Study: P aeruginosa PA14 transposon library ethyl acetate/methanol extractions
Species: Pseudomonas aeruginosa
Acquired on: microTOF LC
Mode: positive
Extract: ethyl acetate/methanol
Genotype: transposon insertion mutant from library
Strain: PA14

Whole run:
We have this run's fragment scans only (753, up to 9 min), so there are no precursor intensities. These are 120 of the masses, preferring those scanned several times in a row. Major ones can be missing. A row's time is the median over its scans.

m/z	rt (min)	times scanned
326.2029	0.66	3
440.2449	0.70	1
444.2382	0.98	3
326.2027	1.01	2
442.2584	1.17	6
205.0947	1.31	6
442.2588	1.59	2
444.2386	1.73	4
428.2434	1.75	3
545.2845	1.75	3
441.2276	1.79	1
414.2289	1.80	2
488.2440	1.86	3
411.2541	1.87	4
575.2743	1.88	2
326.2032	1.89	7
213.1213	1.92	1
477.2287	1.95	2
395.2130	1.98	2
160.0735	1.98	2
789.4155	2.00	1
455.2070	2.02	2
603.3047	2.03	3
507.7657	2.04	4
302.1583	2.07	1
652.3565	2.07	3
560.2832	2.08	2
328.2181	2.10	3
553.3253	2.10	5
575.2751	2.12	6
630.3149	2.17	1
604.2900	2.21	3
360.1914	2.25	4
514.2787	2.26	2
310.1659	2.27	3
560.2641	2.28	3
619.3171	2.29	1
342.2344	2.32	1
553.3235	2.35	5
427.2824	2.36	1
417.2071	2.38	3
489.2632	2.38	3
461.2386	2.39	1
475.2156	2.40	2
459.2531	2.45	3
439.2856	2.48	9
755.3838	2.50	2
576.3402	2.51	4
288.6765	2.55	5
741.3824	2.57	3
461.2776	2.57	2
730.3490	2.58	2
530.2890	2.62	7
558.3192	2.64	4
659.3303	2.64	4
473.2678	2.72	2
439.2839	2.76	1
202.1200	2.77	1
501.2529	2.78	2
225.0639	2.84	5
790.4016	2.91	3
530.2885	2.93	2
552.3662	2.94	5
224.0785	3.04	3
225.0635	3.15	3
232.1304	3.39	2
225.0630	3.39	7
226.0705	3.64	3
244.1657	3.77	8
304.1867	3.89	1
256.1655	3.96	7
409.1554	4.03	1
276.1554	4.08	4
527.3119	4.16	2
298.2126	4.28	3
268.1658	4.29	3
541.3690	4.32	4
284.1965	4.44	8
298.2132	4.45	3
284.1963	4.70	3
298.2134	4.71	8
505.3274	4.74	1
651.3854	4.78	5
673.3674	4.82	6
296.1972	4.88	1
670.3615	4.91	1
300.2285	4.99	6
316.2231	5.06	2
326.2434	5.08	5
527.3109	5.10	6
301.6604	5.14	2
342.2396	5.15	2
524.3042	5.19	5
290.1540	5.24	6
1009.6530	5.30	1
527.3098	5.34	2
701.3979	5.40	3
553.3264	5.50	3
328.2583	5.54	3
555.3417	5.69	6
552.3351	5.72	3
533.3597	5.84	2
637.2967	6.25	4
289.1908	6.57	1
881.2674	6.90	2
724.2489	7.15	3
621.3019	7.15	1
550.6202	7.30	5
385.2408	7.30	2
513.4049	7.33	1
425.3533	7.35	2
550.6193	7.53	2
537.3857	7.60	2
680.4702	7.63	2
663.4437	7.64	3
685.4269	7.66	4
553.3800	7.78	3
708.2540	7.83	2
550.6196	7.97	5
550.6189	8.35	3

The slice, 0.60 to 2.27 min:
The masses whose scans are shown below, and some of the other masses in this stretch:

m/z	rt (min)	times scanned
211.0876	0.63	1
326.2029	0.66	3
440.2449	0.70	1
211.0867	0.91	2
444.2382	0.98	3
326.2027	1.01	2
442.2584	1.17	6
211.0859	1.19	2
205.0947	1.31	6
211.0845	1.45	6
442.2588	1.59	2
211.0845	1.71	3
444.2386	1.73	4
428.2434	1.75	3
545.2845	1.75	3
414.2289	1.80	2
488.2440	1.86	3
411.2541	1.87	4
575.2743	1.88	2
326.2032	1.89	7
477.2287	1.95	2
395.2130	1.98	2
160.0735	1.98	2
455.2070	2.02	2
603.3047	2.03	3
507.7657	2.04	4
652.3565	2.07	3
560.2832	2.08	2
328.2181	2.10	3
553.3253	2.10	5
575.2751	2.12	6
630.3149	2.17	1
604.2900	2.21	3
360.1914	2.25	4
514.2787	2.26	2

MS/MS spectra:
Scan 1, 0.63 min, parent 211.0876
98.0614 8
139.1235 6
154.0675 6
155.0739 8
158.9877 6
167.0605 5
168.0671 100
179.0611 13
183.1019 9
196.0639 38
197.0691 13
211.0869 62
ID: Tentatively Pyocyanin, C[n+]1c2ccccc2nc2c([O-])cccc21 (C13H10N2O, [M+H]+). A better scan would help confirm this. Estimated probability 0.64.
Ranked candidates:
- Pyocyanin, C[n+]1c2ccccc2nc2c([O-])cccc21 as [M+H]+ 64%
- C[n+]1c2ccccc2nc2cc(O)ccc21 as [M]+ 7%
- other 29%
Peaks:
- 167.0605 C11H7N2+ loss of C2H4O
- 179.0611 C12H7N2+ loss of CH4O
- 211.0869 C13H11N2O+ precursor

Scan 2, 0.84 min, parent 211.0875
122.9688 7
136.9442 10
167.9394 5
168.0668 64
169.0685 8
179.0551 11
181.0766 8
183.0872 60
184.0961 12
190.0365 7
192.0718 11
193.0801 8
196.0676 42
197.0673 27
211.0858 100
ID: Tentative composition C13H11N2O+. A better scan would help confirm this.

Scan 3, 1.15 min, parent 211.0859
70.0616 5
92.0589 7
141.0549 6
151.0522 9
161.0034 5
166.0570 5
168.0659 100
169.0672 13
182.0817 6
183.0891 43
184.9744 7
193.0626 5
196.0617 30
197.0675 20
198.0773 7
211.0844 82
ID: [M+H]+ of C13H10N2O, probably Pyocyanin, C[n+]1c2ccccc2nc2c([O-])cccc21.

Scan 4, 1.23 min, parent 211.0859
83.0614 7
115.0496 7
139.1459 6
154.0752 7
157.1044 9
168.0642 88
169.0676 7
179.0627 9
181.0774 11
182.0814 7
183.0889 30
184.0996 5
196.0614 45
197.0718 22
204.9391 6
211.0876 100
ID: Tentative composition C13H11N2O+. A better scan would help confirm this.

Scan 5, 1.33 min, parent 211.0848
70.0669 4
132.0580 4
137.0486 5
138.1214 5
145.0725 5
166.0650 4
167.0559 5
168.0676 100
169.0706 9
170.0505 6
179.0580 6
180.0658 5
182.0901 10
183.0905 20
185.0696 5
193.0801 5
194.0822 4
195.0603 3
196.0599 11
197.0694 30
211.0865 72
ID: [M+H]+ of C13H10N2O, probably Pyocyanin, C[n+]1c2ccccc2nc2c([O-])cccc21. Estimated probability 0.85. Likely class: Diazanaphthalenes.
Ranked candidates for C13H10N2O [M+H]+:
- Pyocyanin, C[n+]1c2ccccc2nc2c([O-])cccc21 85%
- other 15%
Peaks:
- 166.0650 C12H8N+ loss of CH3NO
- 183.0905 C12H11N2+ loss of CO
- 185.0696 C11H9N2O+ loss of C2H2
- 197.0694 C12H9N2O+ loss of CH2
- 211.0865 C13H11N2O+ precursor

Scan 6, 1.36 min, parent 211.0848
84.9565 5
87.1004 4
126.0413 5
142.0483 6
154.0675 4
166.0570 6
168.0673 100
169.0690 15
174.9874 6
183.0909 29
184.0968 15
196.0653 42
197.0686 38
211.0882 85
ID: [M+H]+ of C13H10N2O, probably Pyocyanin, C[n+]1c2ccccc2nc2c([O-])cccc21. Estimated probability 0.88. Likely class: Diazanaphthalenes.
Ranked candidates for C13H10N2O [M+H]+:
- Pyocyanin, C[n+]1c2ccccc2nc2c([O-])cccc21 88%
- other 12%
Peaks:
- 183.0909 C12H11N2+ loss of CO
- 197.0686 C12H9N2O+ loss of CH2
- 211.0882 C13H11N2O+ precursor

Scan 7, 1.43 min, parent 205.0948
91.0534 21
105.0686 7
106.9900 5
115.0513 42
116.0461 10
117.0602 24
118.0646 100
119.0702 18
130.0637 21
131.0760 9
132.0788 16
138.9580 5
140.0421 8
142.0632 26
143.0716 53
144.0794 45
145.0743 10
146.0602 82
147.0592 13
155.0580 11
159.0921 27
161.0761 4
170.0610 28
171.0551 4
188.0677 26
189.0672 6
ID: [M+H]+ of C11H12N2O2, probably Tryptophan, NC(Cc1c[nH]c2ccccc12)C(=O)O. Estimated probability 0.71. Likely class: Indoles and derivatives.
Ranked candidates for C11H12N2O2 [M+H]+:
- Tryptophan, NC(Cc1c[nH]c2ccccc12)C(=O)O 71%
- other 29%
Peaks:
- 91.0534 C7H7+
- 105.0686 C8H9+
- 115.0513 C4H7N2O2+ loss of C7H6
- 118.0646 C8H8N+ (*c1c[nH]c2ccccc12)
- 130.0637 C9H8N+ indolylmethyl (quinolinium)
- 142.0632 C10H8N+ loss of CH5NO2
- 144.0794 C10H10N+ loss of CH3NO2
- 146.0602 C9H8NO+ loss of C2H5NO
- 159.0921 C10H11N2+ tryptophan immonium
- 170.0610 C11H8NO+ loss of H2O + NH3
- 189.0672 C10H9N2O2+ loss of CH4

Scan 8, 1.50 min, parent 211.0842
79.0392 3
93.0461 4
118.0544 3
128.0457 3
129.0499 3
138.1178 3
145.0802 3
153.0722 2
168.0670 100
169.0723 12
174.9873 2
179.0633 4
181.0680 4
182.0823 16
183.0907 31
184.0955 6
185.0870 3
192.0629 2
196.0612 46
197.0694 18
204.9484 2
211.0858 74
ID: [M+H]+ of C13H10N2O, probably Pyocyanin, C[n+]1c2ccccc2nc2c([O-])cccc21. Estimated probability 0.89. Likely class: Diazanaphthalenes.
Ranked candidates for C13H10N2O [M+H]+:
- Pyocyanin, C[n+]1c2ccccc2nc2c([O-])cccc21 89%
- other 11%
Peaks:
- 93.0461 C5H5N2+
- 183.0907 C12H11N2+ loss of CO
- 197.0694 C12H9N2O+ loss of CH2
- 211.0858 C13H11N2O+ precursor

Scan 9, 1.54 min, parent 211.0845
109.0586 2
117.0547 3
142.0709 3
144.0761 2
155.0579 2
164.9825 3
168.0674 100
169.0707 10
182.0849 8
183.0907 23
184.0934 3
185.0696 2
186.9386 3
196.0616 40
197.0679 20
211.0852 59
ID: [M+H]+ of C13H10N2O, probably Pyocyanin, C[n+]1c2ccccc2nc2c([O-])cccc21. Estimated probability 0.89. Likely class: Diazanaphthalenes.
Ranked candidates for C13H10N2O [M+H]+:
- Pyocyanin, C[n+]1c2ccccc2nc2c([O-])cccc21 89%
- other 11%
Peaks:
- 183.0907 C12H11N2+ loss of CO
- 211.0852 C13H11N2O+ precursor

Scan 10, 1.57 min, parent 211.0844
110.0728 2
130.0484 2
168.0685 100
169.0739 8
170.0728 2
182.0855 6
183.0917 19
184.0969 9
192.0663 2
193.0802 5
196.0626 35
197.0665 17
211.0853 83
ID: [M+H]+ of C13H10N2O, probably Pyocyanin, C[n+]1c2ccccc2nc2c([O-])cccc21. Estimated probability 0.89. Likely class: Diazanaphthalenes.
Ranked candidates for C13H10N2O [M+H]+:
- Pyocyanin, C[n+]1c2ccccc2nc2c([O-])cccc21 89%
- other 11%
Peaks:
- 183.0917 C12H11N2+ loss of CO
- 211.0853 C13H11N2O+ precursor

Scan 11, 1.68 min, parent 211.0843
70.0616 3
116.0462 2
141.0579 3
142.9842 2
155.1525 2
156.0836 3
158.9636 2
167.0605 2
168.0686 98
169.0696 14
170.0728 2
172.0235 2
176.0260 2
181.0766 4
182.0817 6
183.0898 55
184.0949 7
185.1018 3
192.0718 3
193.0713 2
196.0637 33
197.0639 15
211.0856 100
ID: [M+H]+ of C13H10N2O, probably Pyocyanin, C[n+]1c2ccccc2nc2c([O-])cccc21. Estimated probability 0.90. Likely class: Diazanaphthalenes.
Ranked candidates for C13H10N2O [M+H]+:
- Pyocyanin, C[n+]1c2ccccc2nc2c([O-])cccc21 90%
- other 10%
Peaks:
- 183.0898 C12H11N2+ loss of CO
- 211.0856 C13H11N2O+ precursor

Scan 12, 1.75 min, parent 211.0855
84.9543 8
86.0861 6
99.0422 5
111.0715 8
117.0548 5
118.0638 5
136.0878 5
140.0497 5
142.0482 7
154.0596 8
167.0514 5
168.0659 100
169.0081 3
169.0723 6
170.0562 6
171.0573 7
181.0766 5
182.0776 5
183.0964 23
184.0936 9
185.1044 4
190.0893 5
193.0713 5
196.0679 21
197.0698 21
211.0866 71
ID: Tentative composition C13H11N2O+. A better scan would help confirm this. Some main peaks are unassigned, so the spectrum may be mixed.

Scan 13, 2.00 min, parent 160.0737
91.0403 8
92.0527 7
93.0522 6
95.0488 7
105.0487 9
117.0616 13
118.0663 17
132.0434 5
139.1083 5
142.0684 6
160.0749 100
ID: Tentative composition C8H11NNaO+. A better scan would help confirm this.

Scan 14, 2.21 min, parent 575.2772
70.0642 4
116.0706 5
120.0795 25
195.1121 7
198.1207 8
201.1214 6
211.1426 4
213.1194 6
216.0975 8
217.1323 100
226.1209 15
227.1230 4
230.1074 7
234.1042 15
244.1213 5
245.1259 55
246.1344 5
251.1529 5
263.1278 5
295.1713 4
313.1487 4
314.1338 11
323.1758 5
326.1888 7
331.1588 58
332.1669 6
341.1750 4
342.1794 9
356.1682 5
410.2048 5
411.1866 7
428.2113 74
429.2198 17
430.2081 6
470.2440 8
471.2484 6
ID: Likely NC(=O)CCC(NC(=O)C1CCCN1C(=O)C1CCCN1C(=O)C(N)Cc1ccccc1)C(=O)NC(CO)C(=O)O or a close isomer (C27H38N6O8, [M+H]+). Estimated probability 0.73. Likely class: Polypeptides.
Peaks:
- 70.0642 C4H8N+
- 116.0706 C5H10NO2+
- 120.0795 C8H10N+
- 195.1121 C10H15N2O2+
- 213.1194 C5H17N4O5+
- 216.0975 C8H14N3O4+
- 217.1323 C13H17N2O+
- 234.1042 C15H12N3+
- 244.1213 C12H14N5O+

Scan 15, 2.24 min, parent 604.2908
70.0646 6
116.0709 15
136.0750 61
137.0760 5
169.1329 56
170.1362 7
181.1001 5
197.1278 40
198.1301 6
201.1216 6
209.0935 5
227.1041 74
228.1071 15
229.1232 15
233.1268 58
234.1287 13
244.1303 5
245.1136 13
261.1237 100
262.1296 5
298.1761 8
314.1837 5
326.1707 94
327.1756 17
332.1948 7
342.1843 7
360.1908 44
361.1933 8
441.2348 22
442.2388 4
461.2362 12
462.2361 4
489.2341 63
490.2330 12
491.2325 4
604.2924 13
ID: Likely beta-casochemotide-1, CC(C)C(NC(=O)C1CCCN1C(=O)C(N)Cc1ccc(O)cc1)C(=O)NC(CCC(=O)O)C(=O)N1CCCC1C(=O)O or a close isomer (C29H41N5O9, [M+H]+). Estimated probability 0.74. Likely class: Polypeptides.
Peaks:
- 70.0646 C4H8N+
- 116.0709 C5H10NO2+
- 136.0750 C8H10NO+
- 169.1329 C9H17N2O+
- 181.1001 C14H13+
- 197.1278 C10H17N2O2+
- 209.0935 C10H13N2O3+
- 229.1232 C15H17O2+
- 245.1136 C10H17N2O5+
- 261.1237 C14H17N2O3+
- 298.1761 C14H24N3O4+
- 461.2362 C23H33N4O6+
- 489.2341 C24H33N4O7+
- 604.2924 C29H42N5O9+ precursor

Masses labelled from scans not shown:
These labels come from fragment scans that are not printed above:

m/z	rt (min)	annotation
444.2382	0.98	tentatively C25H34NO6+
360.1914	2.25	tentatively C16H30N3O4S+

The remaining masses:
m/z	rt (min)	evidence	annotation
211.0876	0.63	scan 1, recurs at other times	tentatively Pyocyanin, C13H10N2O [M+H]+ (perhaps background, or a peak's tail)
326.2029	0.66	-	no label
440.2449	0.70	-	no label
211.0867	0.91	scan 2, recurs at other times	tentatively C13H11N2O+ (perhaps background, or a peak's tail)
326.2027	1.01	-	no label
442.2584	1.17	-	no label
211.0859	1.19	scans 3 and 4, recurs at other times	likely Pyocyanin, C13H10N2O [M+H]+ (perhaps background, or a peak's tail)
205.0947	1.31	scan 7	likely Tryptophan, C11H12N2O2 [M+H]+
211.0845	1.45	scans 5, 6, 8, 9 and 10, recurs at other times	likely Pyocyanin, C13H10N2O [M+H]+ (perhaps background, or a peak's tail)
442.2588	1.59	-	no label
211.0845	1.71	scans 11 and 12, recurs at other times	likely Pyocyanin, C13H10N2O [M+H]+ (perhaps background, or a peak's tail)
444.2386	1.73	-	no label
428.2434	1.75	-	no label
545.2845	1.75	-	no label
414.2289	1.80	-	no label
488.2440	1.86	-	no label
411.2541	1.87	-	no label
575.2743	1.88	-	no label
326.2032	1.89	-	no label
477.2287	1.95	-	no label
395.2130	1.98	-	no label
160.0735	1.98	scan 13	tentatively C8H11NNaO+
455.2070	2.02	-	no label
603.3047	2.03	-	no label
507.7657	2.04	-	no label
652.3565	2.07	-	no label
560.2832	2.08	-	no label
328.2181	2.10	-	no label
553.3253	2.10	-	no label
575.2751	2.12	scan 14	likely NC(=O)CCC(NC(=O)C1CCCN1C(=O)C1CCCN1C(=O)C(N)Cc1ccccc1)C(=O)NC(CO)C(=O)O or an isomer, C27H38N6O8 [M+H]+
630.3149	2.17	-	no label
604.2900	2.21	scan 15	likely beta-casochemotide-1 or an isomer, C29H41N5O9 [M+H]+
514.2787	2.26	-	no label